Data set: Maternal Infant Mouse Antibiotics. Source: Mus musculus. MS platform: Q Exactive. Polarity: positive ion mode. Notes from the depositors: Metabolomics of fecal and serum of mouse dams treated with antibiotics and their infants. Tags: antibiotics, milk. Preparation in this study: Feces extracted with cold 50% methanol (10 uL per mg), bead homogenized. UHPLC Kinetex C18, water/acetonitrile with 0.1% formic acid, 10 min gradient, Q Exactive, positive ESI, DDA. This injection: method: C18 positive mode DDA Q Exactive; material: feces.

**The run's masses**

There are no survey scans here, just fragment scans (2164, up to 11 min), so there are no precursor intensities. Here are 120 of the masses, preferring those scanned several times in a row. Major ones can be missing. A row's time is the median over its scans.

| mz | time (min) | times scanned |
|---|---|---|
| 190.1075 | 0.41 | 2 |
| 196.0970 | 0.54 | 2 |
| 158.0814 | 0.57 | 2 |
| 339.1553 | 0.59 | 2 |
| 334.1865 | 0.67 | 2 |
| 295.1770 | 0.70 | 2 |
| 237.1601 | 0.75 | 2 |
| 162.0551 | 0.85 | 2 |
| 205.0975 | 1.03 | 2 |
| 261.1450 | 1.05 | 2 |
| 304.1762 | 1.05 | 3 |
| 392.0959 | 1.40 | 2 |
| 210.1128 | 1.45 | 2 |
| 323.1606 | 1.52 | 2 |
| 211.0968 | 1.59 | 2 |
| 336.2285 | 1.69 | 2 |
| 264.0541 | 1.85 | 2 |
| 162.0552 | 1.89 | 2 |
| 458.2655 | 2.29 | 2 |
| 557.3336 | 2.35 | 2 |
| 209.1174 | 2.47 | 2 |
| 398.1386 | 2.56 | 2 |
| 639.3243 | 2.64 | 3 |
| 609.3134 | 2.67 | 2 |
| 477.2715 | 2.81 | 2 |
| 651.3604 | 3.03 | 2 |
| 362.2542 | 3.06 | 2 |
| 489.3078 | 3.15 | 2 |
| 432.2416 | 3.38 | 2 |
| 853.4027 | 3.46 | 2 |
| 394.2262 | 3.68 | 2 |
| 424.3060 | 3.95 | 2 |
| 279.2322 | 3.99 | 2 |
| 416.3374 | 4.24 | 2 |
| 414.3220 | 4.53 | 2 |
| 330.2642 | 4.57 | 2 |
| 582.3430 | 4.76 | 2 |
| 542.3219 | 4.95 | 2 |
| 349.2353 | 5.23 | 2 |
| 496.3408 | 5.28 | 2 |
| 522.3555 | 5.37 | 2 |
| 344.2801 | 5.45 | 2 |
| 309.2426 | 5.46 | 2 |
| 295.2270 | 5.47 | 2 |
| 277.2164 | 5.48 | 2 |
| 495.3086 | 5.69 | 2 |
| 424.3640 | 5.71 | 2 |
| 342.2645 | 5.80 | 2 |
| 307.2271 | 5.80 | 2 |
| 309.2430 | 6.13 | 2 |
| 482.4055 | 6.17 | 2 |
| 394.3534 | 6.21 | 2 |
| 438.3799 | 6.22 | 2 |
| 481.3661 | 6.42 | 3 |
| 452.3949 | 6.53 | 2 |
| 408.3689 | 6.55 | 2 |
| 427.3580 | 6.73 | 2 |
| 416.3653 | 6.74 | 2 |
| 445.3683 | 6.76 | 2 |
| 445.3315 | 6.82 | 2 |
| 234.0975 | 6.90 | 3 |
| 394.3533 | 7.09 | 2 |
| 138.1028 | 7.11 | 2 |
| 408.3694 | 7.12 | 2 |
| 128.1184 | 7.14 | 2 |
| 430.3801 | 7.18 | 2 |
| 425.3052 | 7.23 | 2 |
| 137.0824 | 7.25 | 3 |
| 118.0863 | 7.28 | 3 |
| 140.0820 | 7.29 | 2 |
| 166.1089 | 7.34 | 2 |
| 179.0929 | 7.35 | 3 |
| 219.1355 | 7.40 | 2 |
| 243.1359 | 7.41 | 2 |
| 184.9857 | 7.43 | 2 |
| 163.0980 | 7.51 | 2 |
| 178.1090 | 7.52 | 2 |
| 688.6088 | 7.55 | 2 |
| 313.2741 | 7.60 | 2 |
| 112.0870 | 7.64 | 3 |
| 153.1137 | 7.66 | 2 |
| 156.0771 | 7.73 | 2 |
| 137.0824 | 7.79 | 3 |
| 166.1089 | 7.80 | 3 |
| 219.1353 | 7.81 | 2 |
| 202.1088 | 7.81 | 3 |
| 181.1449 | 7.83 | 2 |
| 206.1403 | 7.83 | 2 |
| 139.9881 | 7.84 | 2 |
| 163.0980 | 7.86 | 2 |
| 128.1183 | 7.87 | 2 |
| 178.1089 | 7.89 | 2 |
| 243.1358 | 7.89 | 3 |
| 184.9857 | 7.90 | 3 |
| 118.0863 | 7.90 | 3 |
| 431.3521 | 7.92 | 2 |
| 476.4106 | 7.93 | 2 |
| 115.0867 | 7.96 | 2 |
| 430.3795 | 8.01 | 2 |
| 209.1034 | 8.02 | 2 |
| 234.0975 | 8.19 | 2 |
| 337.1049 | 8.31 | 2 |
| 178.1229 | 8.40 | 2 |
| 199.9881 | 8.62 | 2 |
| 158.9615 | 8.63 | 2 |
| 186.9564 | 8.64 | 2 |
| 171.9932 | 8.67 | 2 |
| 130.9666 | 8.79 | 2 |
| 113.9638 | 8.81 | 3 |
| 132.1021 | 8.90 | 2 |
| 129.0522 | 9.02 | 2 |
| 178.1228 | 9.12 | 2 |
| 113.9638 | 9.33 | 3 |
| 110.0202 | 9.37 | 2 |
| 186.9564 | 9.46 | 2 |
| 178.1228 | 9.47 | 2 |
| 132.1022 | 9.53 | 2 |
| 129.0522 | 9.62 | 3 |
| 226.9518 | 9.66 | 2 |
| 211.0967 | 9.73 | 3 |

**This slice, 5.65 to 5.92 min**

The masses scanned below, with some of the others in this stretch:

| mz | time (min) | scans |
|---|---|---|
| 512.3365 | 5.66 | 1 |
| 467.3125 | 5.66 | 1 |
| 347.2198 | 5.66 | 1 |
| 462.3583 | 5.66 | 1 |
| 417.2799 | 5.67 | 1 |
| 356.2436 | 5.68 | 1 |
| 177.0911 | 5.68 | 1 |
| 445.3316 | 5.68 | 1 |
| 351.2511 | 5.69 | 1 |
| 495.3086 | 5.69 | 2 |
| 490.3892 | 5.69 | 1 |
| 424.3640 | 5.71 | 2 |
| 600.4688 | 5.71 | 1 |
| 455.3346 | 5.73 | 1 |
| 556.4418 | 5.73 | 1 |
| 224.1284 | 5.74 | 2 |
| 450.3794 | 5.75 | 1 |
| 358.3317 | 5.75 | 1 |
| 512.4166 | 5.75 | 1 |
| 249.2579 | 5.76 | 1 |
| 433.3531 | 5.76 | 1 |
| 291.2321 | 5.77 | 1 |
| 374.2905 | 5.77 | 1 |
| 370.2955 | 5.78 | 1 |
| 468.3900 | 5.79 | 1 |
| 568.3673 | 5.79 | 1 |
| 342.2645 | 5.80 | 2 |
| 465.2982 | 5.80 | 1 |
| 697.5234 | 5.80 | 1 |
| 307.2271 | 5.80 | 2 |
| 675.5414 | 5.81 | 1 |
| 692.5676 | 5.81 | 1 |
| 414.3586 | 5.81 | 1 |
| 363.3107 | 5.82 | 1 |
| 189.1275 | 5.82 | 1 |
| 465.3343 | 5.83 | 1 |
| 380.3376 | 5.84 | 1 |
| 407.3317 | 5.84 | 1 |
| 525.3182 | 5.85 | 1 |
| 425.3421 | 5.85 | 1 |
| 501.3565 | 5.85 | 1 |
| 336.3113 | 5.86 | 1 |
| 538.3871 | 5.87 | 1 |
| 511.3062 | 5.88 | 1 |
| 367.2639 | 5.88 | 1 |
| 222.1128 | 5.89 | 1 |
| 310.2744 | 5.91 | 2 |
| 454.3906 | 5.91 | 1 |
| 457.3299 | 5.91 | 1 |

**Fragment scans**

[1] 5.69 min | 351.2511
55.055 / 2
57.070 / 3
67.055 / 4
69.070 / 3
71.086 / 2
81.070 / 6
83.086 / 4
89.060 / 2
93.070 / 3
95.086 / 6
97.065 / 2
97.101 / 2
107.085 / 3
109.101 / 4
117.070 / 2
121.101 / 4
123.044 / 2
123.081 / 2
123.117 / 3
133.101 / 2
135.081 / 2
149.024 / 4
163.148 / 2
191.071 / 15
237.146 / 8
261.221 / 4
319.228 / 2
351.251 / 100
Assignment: Likely formula C19H36O4 ([M+Na]+, ion C19H36NaO4+). This scan alone may not settle the call. Confidence 0.91.
Annotated peaks:
55.055 C4H7+
57.070 C4H9+
67.055 C5H7+
69.070 C5H9+
71.086 C5H11+
81.070 C6H9+
83.086 C6H11+
93.070 C7H9+
95.086 C7H11+
97.065 C6H9O+
97.101 C7H13+
107.085 C8H11+
109.101 C8H13+
117.070 C9H9+
123.044 C7H7O2+
123.081 C8H11O+
123.117 C9H15+
133.101 C10H13+
135.081 C9H11O+
163.148 C12H19+
237.146 C12H22NaO3+
261.221 C18H29O+
351.251 precursor

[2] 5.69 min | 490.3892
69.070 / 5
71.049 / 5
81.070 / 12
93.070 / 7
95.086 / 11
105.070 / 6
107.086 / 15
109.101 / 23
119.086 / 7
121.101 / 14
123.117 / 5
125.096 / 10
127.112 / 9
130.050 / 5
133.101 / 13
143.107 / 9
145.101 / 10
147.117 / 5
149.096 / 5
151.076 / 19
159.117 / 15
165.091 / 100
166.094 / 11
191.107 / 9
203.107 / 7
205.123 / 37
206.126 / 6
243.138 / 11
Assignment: The ion is C30H52NO4+. Confidence 0.97. Likely class: Prenol lipids.
Annotated peaks:
69.070 C5H9+
71.049 C4H7O+
81.070 C6H9+
93.070 C7H9+
95.086 C7H11+
105.070 C8H9+
107.086 C8H11+
109.101 C8H13+
119.086 C9H11+
123.117 C9H15+
125.096 C8H13O+
127.112 C8H15O+
133.101 C10H13+
143.107 C8H15O2+
145.101 C11H13+
147.117 C11H15+
149.096 C10H13O+
151.076 C9H11O2+
159.117 C12H15+
165.091 C10H13O2+
191.107 C12H15O2+
203.107 C13H15O2+
205.123 C13H17O2+
243.138 C16H19O2+

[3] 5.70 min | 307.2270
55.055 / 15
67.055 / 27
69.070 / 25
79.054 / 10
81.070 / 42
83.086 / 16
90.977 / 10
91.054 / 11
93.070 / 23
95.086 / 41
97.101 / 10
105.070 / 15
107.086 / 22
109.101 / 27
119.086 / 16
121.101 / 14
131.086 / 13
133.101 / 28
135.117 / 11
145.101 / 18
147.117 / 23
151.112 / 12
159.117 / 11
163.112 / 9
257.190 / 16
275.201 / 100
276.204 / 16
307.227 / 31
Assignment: The ion is C19H31O3+. Confidence 1.00.
Candidates for C19H30O3 [M+H]+, with the chance of each:
CCC=CCC1C(=O)C=CC1CCCCCCCC(=O)OC, p=10%
not listed, p=90%
Annotated peaks:
55.055 C4H7+
67.055 C5H7+
69.070 C5H9+
79.054 C6H7+
81.070 C6H9+
83.086 C6H11+
91.054 C7H7+
93.070 C7H9+
95.086 C7H11+
97.101 C7H13+
105.070 C8H9+
107.086 C8H11+
109.101 C8H13+
119.086 C9H11+
131.086 C10H11+
133.101 C10H13+
135.117 C10H15+
145.101 C11H13+
147.117 C11H15+
151.112 C10H15O+
159.117 C12H15+
163.112 C11H15O+
257.190 C18H25O+
275.201 C18H27O2+ loss of CH4O
307.227 precursor

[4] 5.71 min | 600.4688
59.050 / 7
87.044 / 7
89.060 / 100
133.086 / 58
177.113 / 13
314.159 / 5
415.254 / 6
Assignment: [M+NH4]+ of C30H62O10; probably Polidocanol, CCCCCCCCCCCCOCCOCCOCCOCCOCCOCCOCCOCCOCCO or a near isomer. Confidence 0.85.
Annotated peaks:
59.050 C3H7O+
87.044 C4H7O2+
89.060 C4H9O2+
133.086 C6H13O3+
177.113 C8H17O4+
415.254 C18H39O10+

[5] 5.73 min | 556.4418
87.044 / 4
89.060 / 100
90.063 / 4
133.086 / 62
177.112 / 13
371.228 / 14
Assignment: [M+NH4]+ of C28H58O9; probably Octaethylene glycol monododecyl ether, CCCCCCCCCCCCOCCOCCOCCOCCOCCOCCOCCOCCO or a near isomer. Confidence 0.74. Likely class: Organooxygen compounds.
Annotated peaks:
87.044 C4H7O2+
89.060 C4H9O2+
133.086 C6H13O3+
177.112 C8H17O4+
371.228 C16H35O9+

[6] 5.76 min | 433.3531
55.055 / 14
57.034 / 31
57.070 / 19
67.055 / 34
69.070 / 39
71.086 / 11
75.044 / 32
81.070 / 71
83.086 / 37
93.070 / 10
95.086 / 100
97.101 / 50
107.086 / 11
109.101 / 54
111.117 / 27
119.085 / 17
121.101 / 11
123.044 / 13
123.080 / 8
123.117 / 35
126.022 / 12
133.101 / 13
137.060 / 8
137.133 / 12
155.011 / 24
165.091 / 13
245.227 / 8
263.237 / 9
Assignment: Likely formula C24H48O6 ([M+H]+, ion C24H49O6+). Confidence 0.74.
Annotated peaks:
55.055 C4H7+
57.034 C3H5O+
57.070 C4H9+
67.055 C5H7+
69.070 C5H9+
71.086 C5H11+
75.044 C3H7O2+
81.070 C6H9+
83.086 C6H11+
93.070 C7H9+
95.086 C7H11+
97.101 C7H13+
107.086 C8H11+
109.101 C8H13+
111.117 C8H15+
119.085 C9H11+
123.044 C7H7O2+
123.080 C8H11O+
123.117 C9H15+
133.101 C10H13+
137.060 C8H9O2+
137.133 C10H17+
165.091 C10H13O2+

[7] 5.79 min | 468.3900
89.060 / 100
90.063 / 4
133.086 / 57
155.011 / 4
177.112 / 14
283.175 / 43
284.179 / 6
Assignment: Likely formula C24H50O7 ([M+NH4]+, ion C24H54NO7+). Confidence 0.89.
Candidates for C24H50O7 [M+NH4]+, with the chance of each:
Hexaethylene glycol monododecyl ether, CCCCCCCCCCCCOCCOCCOCCOCCOCCOCCO, p=15%
CCCCCCCCCCC(C)OCCOCCOCCOCCOCCOCCO (in silico), p=5%
CCCCCCCC(CCCC)OCCOCCOCCOCCOCCOCCO, p=4%
not listed, p=76%
Annotated peaks:
283.175 C12H27O7+

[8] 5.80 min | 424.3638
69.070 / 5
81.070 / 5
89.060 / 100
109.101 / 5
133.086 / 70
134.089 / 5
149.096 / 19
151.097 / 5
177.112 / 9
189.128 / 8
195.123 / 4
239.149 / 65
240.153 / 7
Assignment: Tentatively Laureth-5, CCCCCCCCCCCCOCCOCCOCCOCCOCCO or a related isomer (C22H46O6, [M+NH4]+). Confidence 0.68. Likely class: Organooxygen compounds.
Annotated peaks:
69.070 C5H9+
81.070 C6H9+
109.101 C8H13+
149.096 C10H13O+
151.097 C6H15O4+
189.128 C13H17O+
195.123 C8H19O5+
239.149 C10H23O6+

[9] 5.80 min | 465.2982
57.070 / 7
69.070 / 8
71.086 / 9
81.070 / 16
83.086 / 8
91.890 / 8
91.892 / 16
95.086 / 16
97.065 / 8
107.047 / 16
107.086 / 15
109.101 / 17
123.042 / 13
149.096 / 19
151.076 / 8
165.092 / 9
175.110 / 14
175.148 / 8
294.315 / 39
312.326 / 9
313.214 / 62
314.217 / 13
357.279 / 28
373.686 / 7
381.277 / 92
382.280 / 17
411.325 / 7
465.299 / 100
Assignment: Likely formula C28H42O4 ([M+Na]+, ion C28H42NaO4+). This scan alone may not settle the call. Confidence 0.84.
Annotated peaks:
57.070 C4H9+
69.070 C5H9+
71.086 C5H11+
81.070 C6H9+
83.086 C6H11+
95.086 C7H11+
97.065 C6H9O+
107.047 C5H8NaO+
107.086 C8H11+
109.101 C8H13+
123.042 C5H8NaO2+
149.096 C10H13O+
151.076 C9H11O2+
165.092 C10H13O2+
175.110 C10H16NaO+
175.148 C13H19+
313.214 C19H30NaO2+
357.279 C24H37O2+
381.277 C24H38NaO2+ loss of C4H4O2
465.299 precursor

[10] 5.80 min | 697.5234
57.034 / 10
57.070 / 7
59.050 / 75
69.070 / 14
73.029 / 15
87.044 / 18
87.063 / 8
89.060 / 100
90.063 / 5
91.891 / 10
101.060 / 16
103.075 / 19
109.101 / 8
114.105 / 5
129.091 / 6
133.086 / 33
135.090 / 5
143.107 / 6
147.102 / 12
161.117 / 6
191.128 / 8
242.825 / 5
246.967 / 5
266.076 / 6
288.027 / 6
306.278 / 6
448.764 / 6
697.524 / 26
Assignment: Fragments with one fitting formula: 161.117 C8H17O3+, 147.102 C7H15O3+, 143.107 C8H15O2+, 133.086 C6H13O3+, 129.091 C7H13O2+, 109.101 C8H13+, 103.075 C5H11O2+, 101.060 C5H9O2+, 89.060 C4H9O2+, 87.044 C4H7O2+, 73.029 C3H5O2+, 69.070 C5H9+, 59.050 C3H7O+, 57.070 C4H9+, 57.034 C3H5O+.

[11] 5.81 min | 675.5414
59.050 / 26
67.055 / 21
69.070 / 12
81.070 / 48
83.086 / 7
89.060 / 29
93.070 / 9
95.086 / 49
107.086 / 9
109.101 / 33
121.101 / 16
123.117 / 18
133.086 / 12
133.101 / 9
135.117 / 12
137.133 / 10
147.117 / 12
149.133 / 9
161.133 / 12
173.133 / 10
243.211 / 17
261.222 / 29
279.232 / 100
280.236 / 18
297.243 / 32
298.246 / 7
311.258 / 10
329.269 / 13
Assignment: Formula candidates: C38H75O9+, score 0.87. Top candidate: [M+H]+ of C38H74O9. Assuming C38H75O9+: fragments: 329.269 C19H37O4+, 311.258 C19H35O3+, 297.243 C18H33O3+, 279.232 C18H31O2+, 261.222 C18H29O+, 243.211 C18H27+, 173.133 C13H17+, 161.133 C12H17+, 149.133 C11H17+, 147.117 C11H15+, 137.133 C10H17+, 135.117 C10H15+, 133.101 C10H13+, 123.117 C9H15+, 109.101 C8H13+, 107.086 C8H11+, 95.086 C7H11+, 93.070 C7H9+, 83.086 C6H11+, 81.070 C6H9+, 69.070 C5H9+, 67.055 C5H7+, 59.050 C3H7O+.

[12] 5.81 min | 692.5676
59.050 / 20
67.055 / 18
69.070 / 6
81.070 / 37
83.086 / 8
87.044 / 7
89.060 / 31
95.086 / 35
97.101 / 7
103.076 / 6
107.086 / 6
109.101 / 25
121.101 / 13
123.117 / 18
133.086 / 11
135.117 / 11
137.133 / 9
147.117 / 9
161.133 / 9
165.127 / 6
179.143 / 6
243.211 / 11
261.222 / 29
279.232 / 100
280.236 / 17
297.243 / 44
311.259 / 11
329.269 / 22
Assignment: Tentative composition C38H78NO9+. Confidence 0.50.
Annotated peaks:
59.050 C3H7O+
67.055 C5H7+
69.070 C5H9+
81.070 C6H9+
83.086 C6H11+
87.044 C4H7O2+
95.086 C7H11+
97.101 C7H13+
103.076 C5H11O2+
107.086 C8H11+
109.101 C8H13+
123.117 C9H15+
135.117 C10H15+
137.133 C10H17+
147.117 C11H15+
161.133 C12H17+
165.127 C11H17O+
179.143 C12H19O+
243.211 C18H27+
261.222 C18H29O+
279.232 C18H31O2+
297.243 C18H33O3+
311.259 C19H35O3+
329.269 C19H37O4+

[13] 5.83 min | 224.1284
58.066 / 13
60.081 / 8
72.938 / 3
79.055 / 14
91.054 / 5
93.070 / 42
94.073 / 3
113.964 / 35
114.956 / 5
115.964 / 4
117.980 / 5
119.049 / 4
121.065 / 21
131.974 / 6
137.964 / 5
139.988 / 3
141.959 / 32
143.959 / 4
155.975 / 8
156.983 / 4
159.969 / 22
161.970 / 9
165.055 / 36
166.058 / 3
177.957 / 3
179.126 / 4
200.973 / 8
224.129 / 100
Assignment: The ion is C12H18NO3+. Confidence 1.00.
Annotated peaks:
58.066 C3H8N+
60.081 C3H10N+
79.055 C6H7+
91.054 C7H7+
93.070 C7H9+
119.049 C8H7O+
121.065 C8H9O+
165.055 C9H9O3+ loss of C3H9N
224.129 precursor

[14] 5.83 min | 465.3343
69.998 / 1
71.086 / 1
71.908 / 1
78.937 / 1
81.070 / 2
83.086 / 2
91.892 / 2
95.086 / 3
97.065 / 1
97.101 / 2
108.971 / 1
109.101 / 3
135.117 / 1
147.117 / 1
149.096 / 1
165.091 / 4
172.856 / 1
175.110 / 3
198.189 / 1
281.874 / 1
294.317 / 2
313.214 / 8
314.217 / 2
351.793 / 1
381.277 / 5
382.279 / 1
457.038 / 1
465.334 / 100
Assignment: Tentative composition C29H46NaO3+. Confidence 0.66.
Candidates for C29H46O3 [M+Na]+, with the chance of each:
Testosterone decanoate, CCCCCCCCCC(=O)OC1CCC2C3CCC4=CC(=O)CCC4(C)C3CCC12C, p=25%
7-Oxocholesteryl acetate, CC(=O)OC1CCC2(C)C(=CC(=O)C3C2CCC2(C)C(C(C)CCCC(C)C)CCC32)C1, p=7%
Nandrolone undecanoate, CCCCCCCCCCC(=O)OC1CCC2C3CCC4=CC(=O)CCC4C3CCC12C, p=4%
not listed, p=64%
Annotated peaks:
71.086 C5H11+
81.070 C6H9+
83.086 C6H11+
95.086 C7H11+
97.065 C6H9O+
97.101 C7H13+
109.101 C8H13+
135.117 C10H15+
147.117 C11H15+
149.096 C10H13O+
165.091 C10H13O2+
175.110 C10H16NaO+
313.214 C19H30NaO2+
381.277 C24H38NaO2+ loss of C5H8O
465.334 precursor

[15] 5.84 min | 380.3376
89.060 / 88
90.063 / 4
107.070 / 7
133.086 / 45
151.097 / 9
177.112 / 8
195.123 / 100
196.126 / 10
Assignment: Tentatively 3,6,9,12-Tetraoxatetracosan-1-ol, CCCCCCCCCCCCOCCOCCOCCOCCO or a related isomer (C20H42O5, [M+NH4]+). Confidence 0.69. Likely class: Organooxygen compounds.
Annotated peaks:
107.070 C4H11O3+
151.097 C6H15O4+
195.123 C8H19O5+

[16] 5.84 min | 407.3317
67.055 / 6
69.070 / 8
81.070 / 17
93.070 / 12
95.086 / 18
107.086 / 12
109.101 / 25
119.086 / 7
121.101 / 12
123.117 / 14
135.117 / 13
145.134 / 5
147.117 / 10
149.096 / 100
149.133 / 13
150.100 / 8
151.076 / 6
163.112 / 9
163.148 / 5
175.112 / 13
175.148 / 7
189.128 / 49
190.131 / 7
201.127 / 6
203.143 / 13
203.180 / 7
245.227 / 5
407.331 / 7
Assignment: Tentative composition C29H43O+. This ion alone may not settle the call. Confidence 0.90.
Annotated peaks:
67.055 C5H7+
69.070 C5H9+
81.070 C6H9+
93.070 C7H9+
95.086 C7H11+
107.086 C8H11+
109.101 C8H13+
119.086 C9H11+
123.117 C9H15+
135.117 C10H15+
147.117 C11H15+
149.096 C10H13O+
149.133 C11H17+
163.112 C11H15O+
163.148 C12H19+
175.112 C12H15O+
175.148 C13H19+
189.128 C13H17O+
201.127 C14H17O+
203.143 C14H19O+
203.180 C15H23+
245.227 C18H29+
407.331 precursor

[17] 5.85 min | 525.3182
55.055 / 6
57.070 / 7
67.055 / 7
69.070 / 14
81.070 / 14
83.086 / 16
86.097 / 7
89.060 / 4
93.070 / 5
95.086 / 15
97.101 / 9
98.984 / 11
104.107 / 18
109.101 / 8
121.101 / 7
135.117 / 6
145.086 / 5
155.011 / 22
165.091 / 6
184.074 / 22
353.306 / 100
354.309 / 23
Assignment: Tentatively the lipid LPG 19:1 (C25H49O9P, [M+H]+). Confidence 0.58.
Annotated peaks:
55.055 C4H7+
57.070 C4H9+
67.055 C5H7+
69.070 C5H9+
81.070 C6H9+
83.086 C6H11+
89.060 C4H9O2+
93.070 C7H9+
95.086 C7H11+
97.101 C7H13+
98.984 H4O4P+
109.101 C8H13+
135.117 C10H15+
145.086 C7H13O3+
155.011 C3H8O5P+
165.091 C10H13O2+
353.306 C22H41O3+

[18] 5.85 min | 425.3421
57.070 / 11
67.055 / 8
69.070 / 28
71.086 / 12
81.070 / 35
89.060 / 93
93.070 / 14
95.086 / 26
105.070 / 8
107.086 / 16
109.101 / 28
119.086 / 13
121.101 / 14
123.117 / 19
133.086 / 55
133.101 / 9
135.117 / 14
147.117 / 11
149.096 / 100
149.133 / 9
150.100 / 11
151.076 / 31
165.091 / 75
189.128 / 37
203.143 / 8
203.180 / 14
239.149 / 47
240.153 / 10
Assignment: Tentatively alpha-Tocotrienol, CC(C)=CCCC(C)=CCCC(C)=CCCC1(C)CCc2c(C)c(O)c(C)c(C)c2O1 (C29H44O2, [M+H]+). Confidence 0.51.
Candidates for C29H44O2 [M+H]+, with the chance of each:
alpha-Tocotrienol, CC(C)=CCCC(C)=CCCC(C)=CCCC1(C)CCc2c(C)c(O)c(C)c(C)c2O1, p=51%
C=CC(=C(C)CCC=C(C)CCCC(C)C)C1(C)CCc2c(C)c(O)c(C)c(C)c2O1, p=4%
CCC(C)=CCCC(C)=CCCC(C)=CCCC1CCc2c(C)c(O)c(C)c(C)c2O1, p=3%
not listed, p=42%
Annotated peaks:
57.070 C4H9+
67.055 C5H7+
69.070 C5H9+
71.086 C5H11+
81.070 C6H9+
93.070 C7H9+
95.086 C7H11+
105.070 C8H9+
107.086 C8H11+
109.101 C8H13+
119.086 C9H11+
123.117 C9H15+
133.101 C10H13+
135.117 C10H15+
147.117 C11H15+
149.096 C10H13O+
149.133 C11H17+
151.076 C9H11O2+
165.091 C10H13O2+
189.128 C13H17O+
203.143 C14H19O+
203.180 C15H23+

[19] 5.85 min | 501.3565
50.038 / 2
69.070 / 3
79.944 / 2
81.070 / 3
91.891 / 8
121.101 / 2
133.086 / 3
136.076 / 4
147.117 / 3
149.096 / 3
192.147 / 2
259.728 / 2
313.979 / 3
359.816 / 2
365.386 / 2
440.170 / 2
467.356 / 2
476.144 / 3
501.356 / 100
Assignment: Tentative composition C31H49O5+. This scan alone may not settle the call.

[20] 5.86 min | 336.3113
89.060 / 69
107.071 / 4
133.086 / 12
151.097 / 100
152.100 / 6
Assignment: [M+NH4]+ of C18H38O4; probably Triethylene Glycol Monododecyl Ether, CCCCCCCCCCCCOCCOCCOCCO or a near isomer. Confidence 0.77. Likely class: Organooxygen compounds.
Annotated peaks:
107.071 C4H11O3+
151.097 C6H15O4+

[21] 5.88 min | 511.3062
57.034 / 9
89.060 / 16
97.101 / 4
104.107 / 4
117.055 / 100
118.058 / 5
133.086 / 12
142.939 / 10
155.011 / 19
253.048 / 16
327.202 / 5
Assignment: Fragments with one fitting formula: 133.086 C6H13O3+, 117.055 C5H9O3+, 89.060 C4H9O2+, 57.034 C3H5O+.

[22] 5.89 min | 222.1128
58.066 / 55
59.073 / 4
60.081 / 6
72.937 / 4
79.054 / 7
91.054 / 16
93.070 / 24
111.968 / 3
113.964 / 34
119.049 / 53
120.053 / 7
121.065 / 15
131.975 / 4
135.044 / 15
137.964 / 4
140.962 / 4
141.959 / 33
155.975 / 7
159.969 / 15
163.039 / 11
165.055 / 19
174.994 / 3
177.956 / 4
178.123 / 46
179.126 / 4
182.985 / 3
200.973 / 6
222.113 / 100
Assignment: The ion is C12H16NO3+. Confidence 1.00.
Annotated peaks:
58.066 C3H8N+
60.081 C3H10N+
79.054 C6H7+
91.054 C7H7+
93.070 C7H9+
119.049 C8H7O+
121.065 C8H9O+
135.044 C8H7O2+ loss of C4H9NO
163.039 C9H7O3+ loss of C3H9N
165.055 C9H9O3+ loss of C3H7N
178.123 C11H16NO+ loss of CO2
222.113 precursor

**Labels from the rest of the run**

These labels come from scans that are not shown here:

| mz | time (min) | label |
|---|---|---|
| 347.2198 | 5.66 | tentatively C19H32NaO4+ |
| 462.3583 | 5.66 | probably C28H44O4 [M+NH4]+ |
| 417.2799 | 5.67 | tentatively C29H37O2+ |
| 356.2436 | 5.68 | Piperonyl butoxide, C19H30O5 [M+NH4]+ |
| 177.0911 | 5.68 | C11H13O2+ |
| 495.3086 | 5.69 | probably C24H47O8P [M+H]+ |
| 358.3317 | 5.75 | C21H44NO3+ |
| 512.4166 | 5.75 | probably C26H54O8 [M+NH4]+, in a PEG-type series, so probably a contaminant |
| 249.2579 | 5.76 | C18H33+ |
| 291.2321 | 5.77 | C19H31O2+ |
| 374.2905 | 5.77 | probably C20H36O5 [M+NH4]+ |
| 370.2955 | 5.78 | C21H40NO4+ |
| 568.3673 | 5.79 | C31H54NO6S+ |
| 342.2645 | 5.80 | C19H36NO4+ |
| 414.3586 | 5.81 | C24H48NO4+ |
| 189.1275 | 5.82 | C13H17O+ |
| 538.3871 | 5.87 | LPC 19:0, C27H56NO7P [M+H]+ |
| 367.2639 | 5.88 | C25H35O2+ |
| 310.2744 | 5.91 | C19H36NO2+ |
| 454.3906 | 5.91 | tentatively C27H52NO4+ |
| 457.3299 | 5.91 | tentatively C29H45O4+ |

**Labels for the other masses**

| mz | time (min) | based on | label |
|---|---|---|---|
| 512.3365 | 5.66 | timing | probably [M+NH4]+ of the molecule that gives 495.3086 (C24H47O8P) |
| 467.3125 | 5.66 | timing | probably [M+Na]+ of the molecule that gives 462.3583 (C28H44O4) |
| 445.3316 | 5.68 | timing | probably [M+H]+ of the molecule that gives 462.3583 (C28H44O4) |
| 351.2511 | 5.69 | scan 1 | probably C19H36O4 [M+Na]+ |
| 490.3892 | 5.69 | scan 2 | C30H52NO4+ |
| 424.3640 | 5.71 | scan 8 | tentatively Laureth-5 or an isomer, C22H46O6 [M+NH4]+, usually a lab contaminant |
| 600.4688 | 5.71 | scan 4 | likely Polidocanol or an isomer, C30H62O10 [M+NH4]+, usually a lab contaminant |
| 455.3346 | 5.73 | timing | probably [M+Na]+ of the molecule that gives 433.3531 (C24H48O6) |
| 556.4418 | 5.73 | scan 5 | likely Octaethylene glycol monododecyl ether or an isomer, C28H58O9 [M+NH4]+, usually a lab contaminant |
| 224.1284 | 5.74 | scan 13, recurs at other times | C12H18NO3+ (perhaps background, or a peak's tail) |
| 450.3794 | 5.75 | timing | probably [M+NH4]+ of the molecule that gives 433.3531 (C24H48O6) |
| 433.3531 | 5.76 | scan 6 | probably C24H48O6 [M+H]+ |
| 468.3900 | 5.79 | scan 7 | probably C24H50O7 [M+NH4]+, in a PEG-type series, so probably a contaminant |
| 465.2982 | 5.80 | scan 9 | probably C28H42O4 [M+Na]+ |
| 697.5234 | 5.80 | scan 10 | unlabelled |
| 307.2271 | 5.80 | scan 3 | C19H31O3+ |
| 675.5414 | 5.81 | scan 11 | unlabelled |
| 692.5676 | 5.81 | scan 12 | tentatively C38H78NO9+ |
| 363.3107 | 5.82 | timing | probably [M+H]+ of the molecule that gives 380.3376 (tentatively 3,6,9,12-Tetraoxatetracosan-1-ol or an isomer), usually a lab contaminant |
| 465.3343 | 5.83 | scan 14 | tentatively C29H46NaO3+ |
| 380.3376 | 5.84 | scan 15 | tentatively 3,6,9,12-Tetraoxatetracosan-1-ol or an isomer, C20H42O5 [M+NH4]+, usually a lab contaminant |
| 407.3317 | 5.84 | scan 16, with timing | probably [M+H-H2O]+ of the molecule that gives 425.3421 (tentatively alpha-Tocotrienol) |
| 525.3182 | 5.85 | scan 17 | tentatively LPG 19:1, C25H49O9P [M+H]+ |
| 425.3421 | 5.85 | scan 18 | tentatively alpha-Tocotrienol, C29H44O2 [M+H]+ |
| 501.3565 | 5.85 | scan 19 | tentatively C31H49O5+ |
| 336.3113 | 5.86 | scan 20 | likely Triethylene Glycol Monododecyl Ether or an isomer, C18H38O4 [M+NH4]+, usually a lab contaminant |
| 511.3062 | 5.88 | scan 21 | unlabelled |
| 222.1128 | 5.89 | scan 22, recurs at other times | C12H16NO3+ (perhaps background, or a peak's tail) |

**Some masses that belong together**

- At 5.66 min, 3 masses probably come from one molecule, C28H44O4: 462.3583 [M+NH4]+, 445.3316 [M+H]+ and 467.3125 [M+Na]+.
- At 5.69 min, 2 masses probably come from one molecule, C24H47O8P: 495.3086 [M+H]+ and 512.3365 [M+NH4]+.
- At 5.76 min, 3 masses probably come from one molecule, C24H48O6: 433.3531 [M+H]+, 455.3346 [M+Na]+ and 450.3794 [M+NH4]+.
- At 5.84 min, 2 masses probably come from one molecule, tentatively 3,6,9,12-Tetraoxatetracosan-1-ol or an isomer (C20H42O5), usually a lab contaminant: 380.3376 [M+NH4]+ and 363.3107 [M+H]+.
- At 5.85 min, 2 masses probably come from one molecule, tentatively alpha-Tocotrienol (C29H44O2): 425.3421 [M+H]+ and 407.3317 [M+H-H2O]+.